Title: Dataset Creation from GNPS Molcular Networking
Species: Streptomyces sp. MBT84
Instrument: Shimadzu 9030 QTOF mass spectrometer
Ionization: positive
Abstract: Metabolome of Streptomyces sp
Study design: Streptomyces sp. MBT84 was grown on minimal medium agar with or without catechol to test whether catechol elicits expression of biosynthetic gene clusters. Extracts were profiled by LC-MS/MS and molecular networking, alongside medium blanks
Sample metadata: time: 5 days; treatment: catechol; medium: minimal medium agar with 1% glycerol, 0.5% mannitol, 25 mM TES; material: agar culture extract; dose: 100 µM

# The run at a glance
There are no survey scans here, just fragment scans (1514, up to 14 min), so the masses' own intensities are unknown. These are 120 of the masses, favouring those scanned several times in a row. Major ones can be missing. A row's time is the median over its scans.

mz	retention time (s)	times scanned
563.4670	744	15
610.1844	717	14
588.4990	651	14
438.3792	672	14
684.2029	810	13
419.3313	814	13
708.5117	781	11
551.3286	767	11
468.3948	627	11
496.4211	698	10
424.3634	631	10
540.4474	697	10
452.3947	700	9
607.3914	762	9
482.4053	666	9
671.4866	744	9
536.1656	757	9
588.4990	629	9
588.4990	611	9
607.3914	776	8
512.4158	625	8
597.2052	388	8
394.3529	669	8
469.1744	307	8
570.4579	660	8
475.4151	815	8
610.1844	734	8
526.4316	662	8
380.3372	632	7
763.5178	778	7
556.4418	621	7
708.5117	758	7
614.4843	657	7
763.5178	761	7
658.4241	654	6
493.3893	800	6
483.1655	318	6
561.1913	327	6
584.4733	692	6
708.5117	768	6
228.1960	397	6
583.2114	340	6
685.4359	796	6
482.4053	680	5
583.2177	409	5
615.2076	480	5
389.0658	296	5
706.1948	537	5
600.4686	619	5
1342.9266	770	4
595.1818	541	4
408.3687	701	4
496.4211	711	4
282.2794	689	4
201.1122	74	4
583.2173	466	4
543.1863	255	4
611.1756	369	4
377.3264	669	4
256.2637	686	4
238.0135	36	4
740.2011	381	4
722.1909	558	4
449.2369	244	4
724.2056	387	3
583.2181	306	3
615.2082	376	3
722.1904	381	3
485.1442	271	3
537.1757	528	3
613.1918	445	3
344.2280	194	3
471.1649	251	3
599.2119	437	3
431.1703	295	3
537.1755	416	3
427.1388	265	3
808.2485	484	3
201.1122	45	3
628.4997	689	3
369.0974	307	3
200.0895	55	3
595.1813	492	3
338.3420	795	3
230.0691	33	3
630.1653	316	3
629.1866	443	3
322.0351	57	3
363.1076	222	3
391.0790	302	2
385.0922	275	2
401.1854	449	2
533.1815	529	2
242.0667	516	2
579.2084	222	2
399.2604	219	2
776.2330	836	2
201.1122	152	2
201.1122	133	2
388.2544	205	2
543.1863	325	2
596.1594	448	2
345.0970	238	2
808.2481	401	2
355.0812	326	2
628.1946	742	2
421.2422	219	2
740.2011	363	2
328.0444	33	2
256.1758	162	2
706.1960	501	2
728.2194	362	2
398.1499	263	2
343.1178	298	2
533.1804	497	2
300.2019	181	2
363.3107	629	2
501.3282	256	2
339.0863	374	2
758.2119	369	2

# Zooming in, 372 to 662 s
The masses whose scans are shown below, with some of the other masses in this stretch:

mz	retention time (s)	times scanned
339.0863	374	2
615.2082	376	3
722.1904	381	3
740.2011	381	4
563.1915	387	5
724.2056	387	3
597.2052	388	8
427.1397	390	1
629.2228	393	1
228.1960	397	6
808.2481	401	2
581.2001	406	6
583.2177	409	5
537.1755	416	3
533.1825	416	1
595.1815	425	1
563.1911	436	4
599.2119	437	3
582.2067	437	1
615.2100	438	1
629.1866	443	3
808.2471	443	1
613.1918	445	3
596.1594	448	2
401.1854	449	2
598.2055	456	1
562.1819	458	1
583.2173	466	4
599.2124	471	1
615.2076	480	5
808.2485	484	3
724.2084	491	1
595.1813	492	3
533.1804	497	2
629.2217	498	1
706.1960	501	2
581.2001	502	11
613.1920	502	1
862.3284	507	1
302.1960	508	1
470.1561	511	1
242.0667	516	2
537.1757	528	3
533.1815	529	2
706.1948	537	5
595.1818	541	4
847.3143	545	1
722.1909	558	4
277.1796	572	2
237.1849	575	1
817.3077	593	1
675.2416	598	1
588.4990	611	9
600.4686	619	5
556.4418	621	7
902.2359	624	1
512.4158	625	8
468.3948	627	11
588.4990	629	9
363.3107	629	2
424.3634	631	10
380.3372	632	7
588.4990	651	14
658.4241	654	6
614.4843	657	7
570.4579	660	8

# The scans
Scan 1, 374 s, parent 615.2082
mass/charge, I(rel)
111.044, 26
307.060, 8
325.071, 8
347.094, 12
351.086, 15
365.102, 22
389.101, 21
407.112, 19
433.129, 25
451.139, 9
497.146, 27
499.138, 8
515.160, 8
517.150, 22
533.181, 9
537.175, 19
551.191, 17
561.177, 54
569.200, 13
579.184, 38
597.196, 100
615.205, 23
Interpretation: C31H35O13+; most likely C31H34O13 as [M+H]+. No structure assigned.
Peak assignments: 111.044: C6H7O2+; 307.060: C18H11O5+; 325.071: C18H13O6+; 351.086: C20H15O6+; 365.102: C21H17O6+; 389.101: C23H17O6+; 407.112: C23H19O7+; 433.129: C25H21O7+ (C6H14O6 lost); 451.139: C25H23O8+ (C6H12O5 lost); 497.146: C26H25O10+ (C5H10O3 lost); 499.138: C29H23O8+; 517.150: C29H25O9+; 533.181: C30H29O9+; 537.175: C29H29O10+ (C2H6O3 lost); 551.191: C30H31O10+ (CH2O2 + H2O lost); 561.177: C31H29O10+ (3 H2O lost); 569.200: C30H33O11+ (CH2O2 lost); 579.184: C31H31O11+ (2 H2O lost); 597.196: C31H33O12+ (H2O lost); 615.205: precursor

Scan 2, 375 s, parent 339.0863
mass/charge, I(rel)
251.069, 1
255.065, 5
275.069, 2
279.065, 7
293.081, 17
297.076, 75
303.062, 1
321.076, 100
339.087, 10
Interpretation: Rabelomycin, C19H14O6, [M+H]+, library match (level 2). SMILES CC1(O)CC(=O)c2c(cc(O)c3c2C(=O)c2cccc(O)c2C3=O)C1 No standard was run, so an isomer is possible.
Peak assignments: 255.065: C15H11O4+ (C4H4O2 lost); 279.065: C17H11O4+ (C2H4O2 lost); 293.081: C18H13O4+ (CH2O2 lost); 297.076: C17H13O5+ (C2H2O lost); 321.076: C19H13O5+ (H2O lost); 339.087: precursor

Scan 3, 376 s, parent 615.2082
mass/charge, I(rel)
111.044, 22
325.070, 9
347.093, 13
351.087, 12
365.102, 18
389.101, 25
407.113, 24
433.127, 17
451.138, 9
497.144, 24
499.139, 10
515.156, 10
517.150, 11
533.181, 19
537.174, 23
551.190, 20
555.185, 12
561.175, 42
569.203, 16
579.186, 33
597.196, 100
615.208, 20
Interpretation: C31H35O13+; most likely C31H34O13 as [M+H]+. No structure assigned.
Peak assignments: 111.044: C6H7O2+; 325.070: C18H13O6+; 351.087: C20H15O6+; 365.102: C21H17O6+; 389.101: C23H17O6+; 407.113: C23H19O7+; 433.127: C25H21O7+ (C6H14O6 lost); 451.138: C25H23O8+ (C6H12O5 lost); 497.144: C26H25O10+ (C5H10O3 lost); 499.139: C29H23O8+; 515.156: C26H27O11+ (C5H8O2 lost); 517.150: C29H25O9+; 533.181: C30H29O9+; 537.174: C29H29O10+ (C2H6O3 lost); 551.190: C30H31O10+ (CH2O2 + H2O lost); 555.185: C29H31O11+ (C2H4O2 lost); 561.175: C31H29O10+ (3 H2O lost); 569.203: C30H33O11+ (CH2O2 lost); 579.186: C31H31O11+ (2 H2O lost); 597.196: C31H33O12+ (H2O lost); 615.208: precursor

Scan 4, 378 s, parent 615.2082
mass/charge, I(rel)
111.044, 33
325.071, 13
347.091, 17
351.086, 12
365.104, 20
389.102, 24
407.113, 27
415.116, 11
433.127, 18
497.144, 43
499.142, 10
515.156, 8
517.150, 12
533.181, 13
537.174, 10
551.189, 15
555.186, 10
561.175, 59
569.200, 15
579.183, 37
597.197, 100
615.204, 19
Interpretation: C31H35O13+; most likely C31H34O13 as [M+H]+. No structure assigned.
Peak assignments: 111.044: C6H7O2+; 325.071: C18H13O6+; 347.091: C21H15O5+; 351.086: C20H15O6+; 389.102: C23H17O6+; 407.113: C23H19O7+; 433.127: C25H21O7+ (C6H14O6 lost); 497.144: C26H25O10+ (C5H10O3 lost); 515.156: C26H27O11+ (C5H8O2 lost); 517.150: C29H25O9+; 533.181: C30H29O9+; 537.174: C29H29O10+ (C2H6O3 lost); 551.189: C30H31O10+ (CH2O2 + H2O lost); 555.186: C29H31O11+ (C2H4O2 lost); 561.175: C31H29O10+ (3 H2O lost); 569.200: C30H33O11+ (CH2O2 lost); 579.183: C31H31O11+ (2 H2O lost); 597.197: C31H33O12+ (H2O lost); 615.204: precursor

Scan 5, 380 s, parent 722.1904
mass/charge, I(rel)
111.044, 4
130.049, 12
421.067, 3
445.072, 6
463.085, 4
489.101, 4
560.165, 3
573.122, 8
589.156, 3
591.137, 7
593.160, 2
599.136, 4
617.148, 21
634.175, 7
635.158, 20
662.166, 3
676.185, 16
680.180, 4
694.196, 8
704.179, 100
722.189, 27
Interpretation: Level 4: C38H25FN9O6+.
Peak assignments: 111.044: C6H7O2+; 130.049: C5H8NO3+; 676.185: C37H23FN9O4+ (CH2O2 lost); 694.196: C37H25FN9O5+ (CO lost); 704.179: C38H23FN9O5+ (H2O lost); 722.189: precursor

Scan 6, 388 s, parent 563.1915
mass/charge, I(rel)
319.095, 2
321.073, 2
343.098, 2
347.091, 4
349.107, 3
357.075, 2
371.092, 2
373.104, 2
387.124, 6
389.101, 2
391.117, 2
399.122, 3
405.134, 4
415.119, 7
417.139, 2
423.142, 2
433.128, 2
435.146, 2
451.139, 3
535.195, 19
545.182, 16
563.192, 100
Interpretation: The ion is C31H31O10+.
Peak assignments: 319.095: C20H15O4+; 347.091: C21H15O5+; 349.107: C21H17O5+; 357.075: C22H13O5+; 371.092: C23H15O5+ (C8H16O5 lost); 387.124: C24H19O5+ (C7H12O5 lost); 389.101: C23H17O6+ (C8H14O4 lost); 391.117: C23H19O6+ (C8H12O4 lost); 399.122: C25H19O5+ (C6H12O5 lost); 405.134: C24H21O6+ (C7H10O4 lost); 415.119: C25H19O6+ (C6H12O4 lost); 423.142: C24H23O7+ (C7H8O3 lost); 433.128: C25H21O7+ (C6H10O3 lost); 451.139: C25H23O8+ (C6H8O2 lost); 535.195: C30H31O9+ (CO lost); 545.182: C31H29O9+ (H2O lost); 563.192: precursor
Chance of each structure for C31H30O10 [M+H]+: Moromycin B, CC1OC2OC3C(C)OC(c4ccc5c(c4O)C(=O)c4ccc6c(c4C5=O)C(=O)CC(C)(O)C6)CC3OC2CC1=O 0.16; Grincamycin L, CC1OC(OC2CCC(c3ccc4c(c3O)C(=O)c3cc5c(c(O)c3C4=O)CC(C)(O)CC5=O)OC2C)C=CC1=O 0.11; other 0.73

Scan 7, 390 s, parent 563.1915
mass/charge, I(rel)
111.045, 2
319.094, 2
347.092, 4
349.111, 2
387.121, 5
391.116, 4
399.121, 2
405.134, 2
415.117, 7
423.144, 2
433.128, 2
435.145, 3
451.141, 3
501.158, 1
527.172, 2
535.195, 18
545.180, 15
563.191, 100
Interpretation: The ion is C31H31O10+.
Peak assignments: 347.092: C21H15O5+; 349.111: C14H21O10+; 387.121: C24H19O5+ (C7H12O5 lost); 391.116: C23H19O6+ (C8H12O4 lost); 399.121: C25H19O5+ (C6H12O5 lost); 405.134: C24H21O6+ (C7H10O4 lost); 415.117: C25H19O6+ (C6H12O4 lost); 423.144: C24H23O7+ (C7H8O3 lost); 433.128: C25H21O7+ (C6H10O3 lost); 435.145: C25H23O7+ (C6H8O3 lost); 527.172: C31H27O8+ (2 H2O lost); 535.195: C30H31O9+ (CO lost); 545.180: C31H29O9+ (H2O lost); 563.191: precursor

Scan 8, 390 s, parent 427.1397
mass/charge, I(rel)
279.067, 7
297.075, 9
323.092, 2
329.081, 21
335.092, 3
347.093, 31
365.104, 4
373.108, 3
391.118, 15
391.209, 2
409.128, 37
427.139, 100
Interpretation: The ion is C23H23O8+.
Peak assignments: 297.075: C17H13O5+ (C6H10O3 lost); 323.092: C19H15O5+ (C4H8O3 lost); 329.081: C21H13O4+; 335.092: C20H15O5+ (C3H8O3 lost); 373.108: C23H17O5+ (3 H2O lost); 391.118: C23H19O6+ (2 H2O lost); 409.128: C23H21O7+ (H2O lost); 427.139: precursor

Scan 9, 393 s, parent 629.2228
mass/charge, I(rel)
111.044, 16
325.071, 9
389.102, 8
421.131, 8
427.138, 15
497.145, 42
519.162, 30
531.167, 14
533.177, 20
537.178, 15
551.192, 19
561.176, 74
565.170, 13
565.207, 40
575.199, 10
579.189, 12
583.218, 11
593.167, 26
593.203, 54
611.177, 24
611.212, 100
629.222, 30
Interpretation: C32H37O13+; most likely C32H36O13 as [M+H]+. No structure assigned.
Peak assignments: 111.044: C6H7O2+; 325.071: C18H13O6+; 389.102: C23H17O6+; 427.138: C23H23O8+; 497.145: C26H25O10+ (C6H12O3 lost); 551.192: C30H31O10+ (C2H6O3 lost); 561.176: C31H29O10+; 565.170: C30H29O11+; 565.207: C31H33O10+ (CH2O2 + H2O lost); 583.218: C31H35O11+ (CH2O2 lost); 593.203: C32H33O11+ (2 H2O lost); 611.212: C32H35O12+ (H2O lost); 629.222: precursor

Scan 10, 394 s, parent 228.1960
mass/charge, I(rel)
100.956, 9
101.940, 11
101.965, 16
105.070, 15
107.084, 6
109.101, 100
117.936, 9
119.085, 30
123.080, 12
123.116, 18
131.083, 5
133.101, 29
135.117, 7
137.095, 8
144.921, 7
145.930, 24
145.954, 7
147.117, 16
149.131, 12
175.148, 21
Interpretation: The ion is C13H26NO2+.
Peak assignments: 105.070: C8H9+; 109.101: C8H13+ (C5H13NO2 lost); 119.085: C9H11+; 123.080: C8H11O+; 123.116: C9H15+ (C4H11NO2 lost); 133.101: C10H13+; 135.117: C10H15+; 147.117: C11H15+; 175.148: C13H19+ (2 H2O + NH3 lost)

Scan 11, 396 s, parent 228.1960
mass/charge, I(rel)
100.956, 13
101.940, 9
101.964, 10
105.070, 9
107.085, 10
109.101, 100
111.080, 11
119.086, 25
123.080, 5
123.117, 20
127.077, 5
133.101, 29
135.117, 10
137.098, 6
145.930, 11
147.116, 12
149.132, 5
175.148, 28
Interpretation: The ion is C13H26NO2+.
Peak assignments: 105.070: C8H9+; 107.085: C8H11+; 109.101: C8H13+ (C5H13NO2 lost); 111.080: C7H11O+ (C6H15NO lost); 119.086: C9H11+; 123.080: C8H11O+; 123.117: C9H15+ (C4H11NO2 lost); 133.101: C10H13+; 135.117: C10H15+; 147.116: C11H15+; 149.132: C11H17+; 175.148: C13H19+ (2 H2O + NH3 lost)

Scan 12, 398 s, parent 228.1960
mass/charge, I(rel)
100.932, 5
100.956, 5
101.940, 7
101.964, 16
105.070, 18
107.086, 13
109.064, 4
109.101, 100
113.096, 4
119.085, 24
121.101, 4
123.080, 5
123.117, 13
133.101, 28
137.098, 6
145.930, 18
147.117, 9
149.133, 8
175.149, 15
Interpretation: The ion is C13H26NO2+.
Peak assignments: 105.070: C8H9+; 107.086: C8H11+; 109.064: C7H9O+; 109.101: C8H13+ (C5H13NO2 lost); 119.085: C9H11+; 121.101: C9H13+; 123.080: C8H11O+; 123.117: C9H15+ (C4H11NO2 lost); 133.101: C10H13+; 147.117: C11H15+; 149.133: C11H17+

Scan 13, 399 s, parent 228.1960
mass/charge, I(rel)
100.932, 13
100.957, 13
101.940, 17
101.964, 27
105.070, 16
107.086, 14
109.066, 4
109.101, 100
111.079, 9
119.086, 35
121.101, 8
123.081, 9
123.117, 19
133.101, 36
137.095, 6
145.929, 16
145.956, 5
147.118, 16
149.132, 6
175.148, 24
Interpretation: The ion is C13H26NO2+.
Peak assignments: 105.070: C8H9+; 107.086: C8H11+; 109.101: C8H13+ (C5H13NO2 lost); 119.086: C9H11+; 121.101: C9H13+; 123.081: C8H11O+; 123.117: C9H15+ (C4H11NO2 lost); 133.101: C10H13+; 147.118: C11H15+; 149.132: C11H17+; 175.148: C13H19+ (2 H2O + NH3 lost)

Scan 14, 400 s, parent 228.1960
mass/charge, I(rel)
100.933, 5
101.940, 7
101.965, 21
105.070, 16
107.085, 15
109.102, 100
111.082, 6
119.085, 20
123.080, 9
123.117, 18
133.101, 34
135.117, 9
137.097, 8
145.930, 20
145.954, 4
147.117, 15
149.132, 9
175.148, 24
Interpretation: The ion is C13H26NO2+.
Peak assignments: 105.070: C8H9+; 107.085: C8H11+; 109.102: C8H13+ (C5H13NO2 lost); 119.085: C9H11+; 123.080: C8H11O+; 123.117: C9H15+ (C4H11NO2 lost); 133.101: C10H13+; 135.117: C10H15+; 147.117: C11H15+; 149.132: C11H17+; 175.148: C13H19+ (2 H2O + NH3 lost)

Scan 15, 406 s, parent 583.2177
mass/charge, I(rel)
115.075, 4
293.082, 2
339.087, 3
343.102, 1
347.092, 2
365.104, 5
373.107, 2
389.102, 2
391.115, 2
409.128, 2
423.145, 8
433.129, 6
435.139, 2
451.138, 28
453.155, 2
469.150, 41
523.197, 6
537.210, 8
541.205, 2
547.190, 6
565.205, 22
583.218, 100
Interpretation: C31H35O11+; most likely C31H34O11 as [M+H]+. No structure assigned.
Peak assignments: 115.075: C6H11O2+; 293.082: C18H13O4+; 339.087: C19H15O6+; 373.107: C23H17O5+; 389.102: C23H17O6+ (C8H18O5 lost); 409.128: C23H21O7+ (C8H14O4 lost); 423.145: C24H23O7+ (C7H12O4 lost); 433.129: C25H21O7+ (C6H14O4 lost); 451.138: C25H23O8+ (C6H12O3 lost); 453.155: C25H25O8+ (C6H10O3 lost); 469.150: C25H25O9+ (C6H10O2 lost); 523.197: C29H31O9+ (C2H4O2 lost); 537.210: C30H33O9+ (CH2O2 lost); 541.205: C29H33O10+ (C2H2O lost); 565.205: C31H33O10+ (H2O lost); 583.218: precursor

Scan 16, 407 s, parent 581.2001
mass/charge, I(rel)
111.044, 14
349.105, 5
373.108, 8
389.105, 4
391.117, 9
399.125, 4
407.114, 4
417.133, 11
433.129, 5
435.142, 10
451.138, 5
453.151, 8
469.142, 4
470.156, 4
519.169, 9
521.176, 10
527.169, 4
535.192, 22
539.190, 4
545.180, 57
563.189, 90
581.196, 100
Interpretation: Formula only (level 4): C25H28ClF3N8O3, [M+H]+.
Peak assignments: 519.169: C24H26ClF2N6O3+ (CH3FN2 lost); 521.176: C23H26ClF2N7O3+•; 527.169: C25H23ClF3N8+ (3 H2O lost); 535.192: C24H27ClF3N8O+ (CH2O2 lost); 545.180: C25H25ClF3N8O+ (2 H2O lost); 563.189: C25H27ClF3N8O2+ (H2O lost); 581.196: precursor

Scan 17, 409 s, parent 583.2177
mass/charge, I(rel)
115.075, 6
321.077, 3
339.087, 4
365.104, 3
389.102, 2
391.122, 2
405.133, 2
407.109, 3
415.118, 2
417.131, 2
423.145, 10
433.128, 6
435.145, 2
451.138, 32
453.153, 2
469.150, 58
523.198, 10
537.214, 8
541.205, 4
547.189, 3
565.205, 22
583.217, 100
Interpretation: C31H35O11+; most likely C31H34O11 as [M+H]+. No structure assigned.
Peak assignments: 115.075: C6H11O2+; 339.087: C19H15O6+; 391.122: C16H23O11+ (C15H12 lost); 405.133: C24H21O6+ (C7H14O5 lost); 423.145: C24H23O7+ (C7H12O4 lost); 433.128: C25H21O7+ (C6H14O4 lost); 435.145: C25H23O7+ (C6H12O4 lost); 451.138: C25H23O8+ (C6H12O3 lost); 469.150: C25H25O9+ (C6H10O2 lost); 537.214: C30H33O9+ (CH2O2 lost); 541.205: C29H33O10+ (C2H2O lost); 565.205: C31H33O10+ (H2O lost); 583.217: precursor

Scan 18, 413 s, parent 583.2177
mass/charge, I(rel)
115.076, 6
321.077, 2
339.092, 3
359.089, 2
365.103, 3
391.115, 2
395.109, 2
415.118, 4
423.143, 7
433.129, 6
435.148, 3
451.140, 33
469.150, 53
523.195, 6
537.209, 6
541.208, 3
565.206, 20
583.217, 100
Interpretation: C31H35O11+; most likely C31H34O11 as [M+H]+. No structure assigned.
Peak assignments: 115.076: C6H11O2+; 339.092: C12H19O11+; 365.103: C21H17O6+; 423.143: C24H23O7+ (C7H12O4 lost); 433.129: C25H21O7+ (C6H14O4 lost); 451.140: C25H23O8+ (C6H12O3 lost); 469.150: C25H25O9+ (C6H10O2 lost); 523.195: C29H31O9+ (C2H4O2 lost); 541.208: C29H33O10+ (C2H2O lost); 565.206: C31H33O10+ (H2O lost); 583.217: precursor

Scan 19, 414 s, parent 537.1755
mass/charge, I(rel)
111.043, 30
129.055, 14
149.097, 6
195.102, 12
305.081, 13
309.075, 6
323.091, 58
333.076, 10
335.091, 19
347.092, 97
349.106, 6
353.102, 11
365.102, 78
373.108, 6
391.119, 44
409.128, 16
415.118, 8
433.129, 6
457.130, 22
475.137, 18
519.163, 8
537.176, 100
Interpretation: The ion is C29H29O10+.
Peak assignments: 111.043: C6H7O2+; 129.055: C6H9O3+; 149.097: C10H13O+; 195.102: C11H15O3+; 305.081: C19H13O4+; 309.075: C18H13O5+; 323.091: C19H15O5+; 333.076: C20H13O5+; 335.091: C20H15O5+; 347.092: C21H15O5+ (C8H14O5 lost); 349.106: C21H17O5+ (C8H12O5 lost); 353.102: C20H17O6+ (C9H12O4 lost); 365.102: C21H17O6+ (C8H12O4 lost); 373.108: C23H17O5+ (C6H12O5 lost); 391.119: C23H19O6+ (C6H10O4 lost); 409.128: C23H21O7+ (C6H8O3 lost); 415.118: C25H19O6+ (C4H10O4 lost); 433.129: C25H21O7+ (C4H8O3 lost); 457.130: C27H21O7+; 475.137: C27H23O8+ (C2H6O2 lost); 519.163: C29H27O9+ (H2O lost); 537.176: precursor

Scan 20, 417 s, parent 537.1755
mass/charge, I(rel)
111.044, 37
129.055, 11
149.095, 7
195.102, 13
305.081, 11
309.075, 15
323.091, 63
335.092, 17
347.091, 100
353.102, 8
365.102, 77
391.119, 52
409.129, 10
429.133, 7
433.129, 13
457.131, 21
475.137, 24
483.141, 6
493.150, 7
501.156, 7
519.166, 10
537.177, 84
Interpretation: The ion is C29H29O10+.
Peak assignments: 111.044: C6H7O2+; 129.055: C6H9O3+; 149.095: C10H13O+; 195.102: C11H15O3+; 305.081: C19H13O4+; 309.075: C18H13O5+; 323.091: C19H15O5+; 335.092: C20H15O5+; 347.091: C21H15O5+ (C8H14O5 lost); 353.102: C20H17O6+ (C9H12O4 lost); 365.102: C21H17O6+ (C8H12O4 lost); 409.129: C23H21O7+ (C6H8O3 lost); 429.133: C26H21O6+ (C3H8O4 lost); 433.129: C25H21O7+ (C4H8O3 lost); 475.137: C27H23O8+ (C2H6O2 lost); 483.141: C29H23O7+ (3 H2O lost); 493.150: C27H25O9+ (C2H4O lost); 519.166: C29H27O9+ (H2O lost); 537.177: precursor

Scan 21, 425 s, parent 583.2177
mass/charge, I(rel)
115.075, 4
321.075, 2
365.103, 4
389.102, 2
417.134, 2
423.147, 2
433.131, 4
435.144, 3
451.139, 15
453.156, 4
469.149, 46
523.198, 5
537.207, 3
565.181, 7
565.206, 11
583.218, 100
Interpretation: C31H35O11+; most likely C31H34O11 as [M+H]+. No structure assigned.
Peak assignments: 115.075: C6H11O2+; 321.075: C19H13O5+; 365.103: C21H17O6+; 417.134: C25H21O6+ (C6H14O5 lost); 435.144: C25H23O7+ (C6H12O4 lost); 451.139: C25H23O8+ (C6H12O3 lost); 453.156: C25H25O8+ (C6H10O3 lost); 469.149: C25H25O9+ (C6H10O2 lost); 523.198: C29H31O9+ (C2H4O2 lost); 565.206: C31H33O10+ (H2O lost); 583.218: precursor

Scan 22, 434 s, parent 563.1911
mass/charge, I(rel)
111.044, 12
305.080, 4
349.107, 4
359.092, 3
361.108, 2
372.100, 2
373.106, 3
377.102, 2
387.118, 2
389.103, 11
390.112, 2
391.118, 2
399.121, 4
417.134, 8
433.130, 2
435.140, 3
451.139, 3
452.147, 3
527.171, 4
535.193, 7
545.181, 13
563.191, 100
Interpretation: C31H31O10+; most likely C31H30O10 as [M+H]+. No structure assigned.
Peak assignments: 111.044: C6H7O2+; 305.080: C19H13O4+; 349.107: C21H17O5+; 359.092: C22H15O5+; 372.100: C23H16O5+•; 373.106: C23H17O5+ (C8H14O5 lost); 377.102: C22H17O6+ (C9H14O4 lost); 389.103: C23H17O6+ (C8H14O4 lost); 391.118: C23H19O6+ (C8H12O4 lost); 399.121: C25H19O5+ (C6H12O5 lost); 417.134: C25H21O6+ (C6H10O4 lost); 451.139: C25H23O8+ (C6H8O2 lost); 452.147: C25H24O8+•; 527.171: C31H27O8+ (2 H2O lost); 545.181: C31H29O9+ (H2O lost); 563.191: precursor
Chance of each structure for C31H30O10 [M+H]+: Moromycin B, CC1OC2OC3C(C)OC(c4ccc5c(c4O)C(=O)c4ccc6c(c4C5=O)C(=O)CC(C)(O)C6)CC3OC2CC1=O 0.18; Grincamycin L, CC1OC(OC2CCC(c3ccc4c(c3O)C(=O)c3cc5c(c(O)c3C4=O)CC(C)(O)CC5=O)OC2C)C=CC1=O 0.13; other 0.69

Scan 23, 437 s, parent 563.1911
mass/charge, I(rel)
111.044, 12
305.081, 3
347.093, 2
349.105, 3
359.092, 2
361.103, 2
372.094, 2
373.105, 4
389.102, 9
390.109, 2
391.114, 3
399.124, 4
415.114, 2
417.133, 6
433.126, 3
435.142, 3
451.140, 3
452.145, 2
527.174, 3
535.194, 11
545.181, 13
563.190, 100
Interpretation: C31H31O10+; most likely C31H30O10 as [M+H]+. No structure assigned.
Peak assignments: 111.044: C6H7O2+; 305.081: C19H13O4+; 349.105: C21H17O5+; 359.092: C22H15O5+; 373.105: C23H17O5+ (C8H14O5 lost); 389.102: C23H17O6+ (C8H14O4 lost); 390.109: C23H18O6+•; 399.124: C25H19O5+ (C6H12O5 lost); 417.133: C25H21O6+ (C6H10O4 lost); 435.142: C25H23O7+ (C6H8O3 lost); 451.140: C25H23O8+ (C6H8O2 lost); 452.145: C25H24O8+•; 535.194: C30H31O9+ (CO lost); 545.181: C31H29O9+ (H2O lost); 563.190: precursor
Chance of each structure for C31H30O10 [M+H]+: Moromycin B, CC1OC2OC3C(C)OC(c4ccc5c(c4O)C(=O)c4ccc6c(c4C5=O)C(=O)CC(C)(O)C6)CC3OC2CC1=O 0.18; Grincamycin L, CC1OC(OC2CCC(c3ccc4c(c3O)C(=O)c3cc5c(c(O)c3C4=O)CC(C)(O)CC5=O)OC2C)C=CC1=O 0.13; other 0.69

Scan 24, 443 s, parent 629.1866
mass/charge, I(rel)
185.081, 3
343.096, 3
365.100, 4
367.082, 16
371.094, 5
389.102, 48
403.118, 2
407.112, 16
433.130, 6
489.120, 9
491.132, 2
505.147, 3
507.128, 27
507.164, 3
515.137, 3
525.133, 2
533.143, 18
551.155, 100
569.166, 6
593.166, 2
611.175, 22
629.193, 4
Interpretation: The ion is C31H33O14+.
Peak assignments: 367.082: C20H15O7+; 389.102: C23H17O6+; 407.112: C23H19O7+; 507.128: C27H23O10+ (C4H10O4 lost); 533.143: C29H25O10+; 551.155: C29H27O11+ (C2H6O3 lost); 569.166: C29H29O12+ (C2H4O2 lost); 611.175: C31H31O13+ (H2O lost); 629.193: precursor

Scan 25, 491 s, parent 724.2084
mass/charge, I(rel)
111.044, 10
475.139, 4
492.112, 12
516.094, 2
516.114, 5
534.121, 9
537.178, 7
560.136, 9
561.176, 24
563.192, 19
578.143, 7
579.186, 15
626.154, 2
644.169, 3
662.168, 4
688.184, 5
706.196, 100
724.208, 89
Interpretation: Best formula C30H36F3NO16 as [M+H]+; not identified further.
Peak assignments: 111.044: C6H7O2+; 534.121: C22H23F3NO11+ (C8H14O5 lost); 688.184: C30H33F3NO14+ (2 H2O lost); 706.196: C30H35F3NO15+ (H2O lost); 724.208: precursor

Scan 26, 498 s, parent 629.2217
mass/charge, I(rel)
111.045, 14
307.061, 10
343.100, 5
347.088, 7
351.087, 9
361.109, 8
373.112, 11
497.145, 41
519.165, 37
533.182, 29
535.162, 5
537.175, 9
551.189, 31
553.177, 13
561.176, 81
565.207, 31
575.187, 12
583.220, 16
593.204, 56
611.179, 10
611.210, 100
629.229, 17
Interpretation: C32H37O13+; most likely C32H36O13 as [M+H]+. No structure assigned.
Peak assignments: 111.045: C6H7O2+; 307.061: C18H11O5+; 351.087: C20H15O6+; 373.112: C16H21O10+; 497.145: C26H25O10+ (C6H12O3 lost); 519.165: C29H27O9+; 533.182: C30H29O9+; 537.175: C29H29O10+ (C3H8O3 lost); 551.189: C30H31O10+ (C2H6O3 lost); 561.176: C31H29O10+; 565.207: C31H33O10+ (CH2O2 + H2O lost); 611.210: C32H35O12+ (H2O lost); 629.229: precursor

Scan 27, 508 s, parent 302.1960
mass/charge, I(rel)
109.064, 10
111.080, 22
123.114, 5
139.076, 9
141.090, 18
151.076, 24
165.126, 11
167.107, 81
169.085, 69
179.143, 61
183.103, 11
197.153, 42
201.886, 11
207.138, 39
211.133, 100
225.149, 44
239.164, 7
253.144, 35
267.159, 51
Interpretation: C15H28NO5+; most likely C15H24O5 as [M+NH4]+. No structure assigned.
Peak assignments: 109.064: C7H9O+ (C8H19NO4 lost); 111.080: C7H11O+ (C8H17NO4 lost); 139.076: C8H11O2+ (C7H17NO3 lost); 141.090: C8H13O2+ (C7H15NO3 lost); 151.076: C9H11O2+; 167.107: C10H15O2+ (C5H13NO3 lost); 169.085: C9H13O3+ (C6H15NO2 lost); 179.143: C12H19O+ (C3H9NO4 lost); 197.153: C12H21O2+ (C3H7NO3 lost); 207.138: C13H19O2+; 211.133: C12H19O3+ (C3H9NO2 lost); 239.164: C14H23O3+ (CH5NO2 lost); 253.144: C14H21O4+; 267.159: C15H23O4+ (H2O + NH3 lost)

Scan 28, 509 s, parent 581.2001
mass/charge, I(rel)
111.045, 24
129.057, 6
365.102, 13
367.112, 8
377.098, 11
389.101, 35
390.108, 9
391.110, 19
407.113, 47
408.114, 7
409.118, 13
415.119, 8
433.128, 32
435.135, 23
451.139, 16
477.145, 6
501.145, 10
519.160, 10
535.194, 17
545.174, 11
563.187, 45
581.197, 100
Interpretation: Level 4: C26H23F3N10O3 | [M+H]+.
Peak assignments: 129.057: C4H6FN4+; 501.145: C24H17F2N9O2+•; 519.160: C24H18F3N10O+ (C2H6O2 lost); 535.194: C25H22F3N10O+ (CH2O2 lost); 545.174: C26H21F2N9O3+•; 563.187: C26H22F3N10O2+ (H2O lost); 581.197: precursor

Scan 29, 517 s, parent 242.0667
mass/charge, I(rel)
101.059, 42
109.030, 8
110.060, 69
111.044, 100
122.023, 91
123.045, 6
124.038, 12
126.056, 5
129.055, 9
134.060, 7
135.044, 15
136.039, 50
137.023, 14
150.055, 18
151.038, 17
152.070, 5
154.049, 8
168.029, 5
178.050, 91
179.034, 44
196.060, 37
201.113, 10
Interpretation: C10H12NO6+; most likely C10H11NO6 as [M+H]+. No structure assigned.
Peak assignments: 101.059: C5H9O2+ (C5H3NO4 lost); 110.060: C6H8NO+ (C4H4O5 lost); 111.044: C6H7O2+ (C4H5NO4 lost); 122.023: C6H4NO2+ (C4H8O4 lost); 124.038: C6H6NO2+ (C4H6O4 lost); 129.055: C6H9O3+ (C4H3NO3 lost); 134.060: C8H8NO+ (C2H4O5 lost); 135.044: C8H7O2+ (C2H5NO4 lost); 136.039: C7H6NO2+ (C3H6O4 lost); 137.023: C7H5O3+ (C3H7NO3 lost); 150.055: C8H8NO2+ (C2H4O4 lost); 152.070: C8H10NO2+ (C2H2O4 lost); 154.049: C7H8NO3+ (C3H4O3 lost); 168.029: C7H6NO4+ (C3H6O2 lost); 178.050: C9H8NO3+ (CH2O2 + H2O lost); 179.034: C9H7O4+ (CH5NO2 lost); 196.060: C9H10NO4+ (CH2O2 lost)

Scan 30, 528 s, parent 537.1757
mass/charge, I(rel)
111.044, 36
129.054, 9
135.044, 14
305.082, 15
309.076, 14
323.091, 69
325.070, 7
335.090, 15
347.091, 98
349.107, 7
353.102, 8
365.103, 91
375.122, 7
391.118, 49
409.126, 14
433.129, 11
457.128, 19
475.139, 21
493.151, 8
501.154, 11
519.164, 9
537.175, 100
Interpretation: The ion is C29H29O10+.
Peak assignments: 111.044: C6H7O2+; 129.054: C6H9O3+; 135.044: C8H7O2+; 305.082: C19H13O4+; 309.076: C18H13O5+; 323.091: C19H15O5+; 325.070: C18H13O6+; 335.090: C20H15O5+; 347.091: C21H15O5+ (C8H14O5 lost); 349.107: C21H17O5+ (C8H12O5 lost); 353.102: C20H17O6+ (C9H12O4 lost); 365.103: C21H17O6+ (C8H12O4 lost); 375.122: C23H19O5+ (C6H10O5 lost); 391.118: C23H19O6+ (C6H10O4 lost); 409.126: C23H21O7+ (C6H8O3 lost); 433.129: C25H21O7+ (C4H8O3 lost); 457.128: C27H21O7+; 475.139: C27H23O8+ (C2H6O2 lost); 493.151: C27H25O9+ (C2H4O lost); 501.154: C29H25O8+ (2 H2O lost); 519.164: C29H27O9+ (H2O lost); 537.175: precursor

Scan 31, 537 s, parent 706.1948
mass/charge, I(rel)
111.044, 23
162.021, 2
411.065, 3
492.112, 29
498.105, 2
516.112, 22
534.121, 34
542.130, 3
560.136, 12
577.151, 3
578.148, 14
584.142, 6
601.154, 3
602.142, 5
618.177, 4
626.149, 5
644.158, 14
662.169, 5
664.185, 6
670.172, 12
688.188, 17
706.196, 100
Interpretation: Formula only (level 4): C38H24FN9O5, [M+H]+.
Peak assignments: 111.044: C6H7O2+; 584.142: C30H18N9O5+ (C8H7F lost); 601.154: C35H18FN8O2+ (C3H7NO3 lost); 602.142: C34H18N8O4+•; 644.158: C36H19FN9O3+ (C2H6O2 lost); 662.169: C36H21FN9O4+ (C2H4O lost); 664.185: C36H23FN9O4+ (C2H2O lost); 670.172: C38H21FN9O3+ (2 H2O lost); 688.188: C38H23FN9O4+ (H2O lost); 706.196: precursor

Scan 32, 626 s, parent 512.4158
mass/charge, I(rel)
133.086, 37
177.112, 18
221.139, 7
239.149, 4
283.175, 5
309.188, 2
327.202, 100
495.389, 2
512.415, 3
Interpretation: C26H58NO8+; most likely C26H54O8 as [M+NH4]+. No structure assigned. Likely class: Organooxygen compounds.
Peak assignments: 133.086: C6H13O3+; 177.112: C8H17O4+; 221.139: C10H21O5+; 283.175: C12H27O7+; 327.202: C14H31O8+ (C12H27N lost); 512.415: precursor
Chance of each structure for C26H54O8 [M+NH4]+: Dodecylheptaglycol, CCCCCCCCCCCCOCCOCCOCCOCCOCCOCCOCCO 0.18; CCCCCCCCCCC(C)OCCOCCOCCOCCOCCOCCOCCO (in silico) 0.07; CCCCCCCC(CCCC)OCCOCCOCCOCCOCCOCCOCCO 0.06; other 0.69

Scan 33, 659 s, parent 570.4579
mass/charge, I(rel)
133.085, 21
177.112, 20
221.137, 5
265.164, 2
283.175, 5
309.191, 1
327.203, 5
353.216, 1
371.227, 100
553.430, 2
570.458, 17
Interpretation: C29H64NO9+; most likely C29H60O9 as [M+NH4]+. No structure assigned.
Peak assignments: 133.085: C6H13O3+; 177.112: C8H17O4+; 221.137: C10H21O5+; 283.175: C12H27O7+; 327.203: C14H31O8+; 371.227: C16H35O9+ (C13H29N lost); 570.458: precursor
Chance of each structure for C29H60O9 [M+NH4]+: CCCCCCCCCCCC(C)OCCOCCOCCOCCOCCOCCOCCOCCO 0.23; CCCCCCCCCCCCCOCCOCCOCCOCCOCCOCCOCCOCCO 0.06; CCCCCCC(CCCCCC)OCCOCCOCCOCCOCCOCCOCCOCCO (in silico) 0.03; other 0.68

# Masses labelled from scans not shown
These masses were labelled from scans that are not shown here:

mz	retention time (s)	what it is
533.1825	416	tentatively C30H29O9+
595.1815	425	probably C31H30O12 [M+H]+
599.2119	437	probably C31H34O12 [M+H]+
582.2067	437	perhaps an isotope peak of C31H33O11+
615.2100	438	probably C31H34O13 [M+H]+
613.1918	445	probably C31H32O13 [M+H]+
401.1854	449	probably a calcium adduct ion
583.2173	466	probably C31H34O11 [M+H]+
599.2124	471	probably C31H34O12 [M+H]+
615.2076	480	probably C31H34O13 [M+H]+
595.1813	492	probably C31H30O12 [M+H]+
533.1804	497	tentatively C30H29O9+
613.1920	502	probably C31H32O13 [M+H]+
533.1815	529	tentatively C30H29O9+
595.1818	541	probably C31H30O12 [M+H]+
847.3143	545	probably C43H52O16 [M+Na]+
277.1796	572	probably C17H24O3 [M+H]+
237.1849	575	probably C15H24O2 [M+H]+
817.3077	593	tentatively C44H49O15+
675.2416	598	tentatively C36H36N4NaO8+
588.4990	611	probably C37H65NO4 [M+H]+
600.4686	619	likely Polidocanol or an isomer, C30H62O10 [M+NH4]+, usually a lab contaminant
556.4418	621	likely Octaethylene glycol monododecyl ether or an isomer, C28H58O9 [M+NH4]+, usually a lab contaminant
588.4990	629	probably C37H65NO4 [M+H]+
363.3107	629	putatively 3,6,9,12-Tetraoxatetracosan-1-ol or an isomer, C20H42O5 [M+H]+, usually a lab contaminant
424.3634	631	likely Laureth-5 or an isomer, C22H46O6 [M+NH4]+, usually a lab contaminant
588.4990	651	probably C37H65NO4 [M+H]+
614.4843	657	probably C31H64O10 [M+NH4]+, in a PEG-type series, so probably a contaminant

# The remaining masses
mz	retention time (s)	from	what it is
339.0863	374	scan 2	putatively Rabelomycin, C19H14O6 [M+H]+
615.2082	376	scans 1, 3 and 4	probably C31H34O13 [M+H]+
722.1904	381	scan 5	C38H25FN9O6+
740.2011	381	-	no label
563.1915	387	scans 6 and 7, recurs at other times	C31H31O10+ (perhaps background, or a peak's tail)
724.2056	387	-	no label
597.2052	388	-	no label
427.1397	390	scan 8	C23H23O8+
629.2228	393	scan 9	probably C32H36O13 [M+H]+
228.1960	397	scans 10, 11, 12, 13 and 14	C13H26NO2+
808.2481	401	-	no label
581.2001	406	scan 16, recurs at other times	probably C25H28ClF3N8O3 [M+H]+ (perhaps background, or a peak's tail)
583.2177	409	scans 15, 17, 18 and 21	probably C31H34O11 [M+H]+
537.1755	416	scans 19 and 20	C29H29O10+
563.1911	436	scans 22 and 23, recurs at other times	probably C31H30O10 [M+H]+ (perhaps background, or a peak's tail)
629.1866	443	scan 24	C31H33O14+
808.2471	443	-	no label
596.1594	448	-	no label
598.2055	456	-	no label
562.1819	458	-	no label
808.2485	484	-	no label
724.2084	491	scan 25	probably C30H36F3NO16 [M+H]+
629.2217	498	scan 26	probably C32H36O13 [M+H]+
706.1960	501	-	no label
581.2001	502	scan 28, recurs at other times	probably C26H23F3N10O3 [M+H]+ (perhaps background, or a peak's tail)
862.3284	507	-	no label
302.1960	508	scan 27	probably C15H24O5 [M+NH4]+
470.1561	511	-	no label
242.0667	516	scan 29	probably C10H11NO6 [M+H]+
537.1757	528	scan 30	C29H29O10+
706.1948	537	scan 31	probably C38H24FN9O5 [M+H]+
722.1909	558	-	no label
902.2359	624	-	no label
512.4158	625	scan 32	probably C26H54O8 [M+NH4]+
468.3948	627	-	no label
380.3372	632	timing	probably [M+NH4]+ of the molecule that gives 363.3107 (putatively 3,6,9,12-Tetraoxatetracosan-1-ol or an isomer), usually a lab contaminant
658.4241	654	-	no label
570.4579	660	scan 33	probably C29H60O9 [M+NH4]+, in a PEG-type series, so probably a contaminant

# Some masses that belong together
- At 629 s, 2 masses probably come from one molecule, putatively 3,6,9,12-Tetraoxatetracosan-1-ol or an isomer (C20H42O5), usually a lab contaminant: 363.3107 [M+H]+ and 380.3372 [M+NH4]+.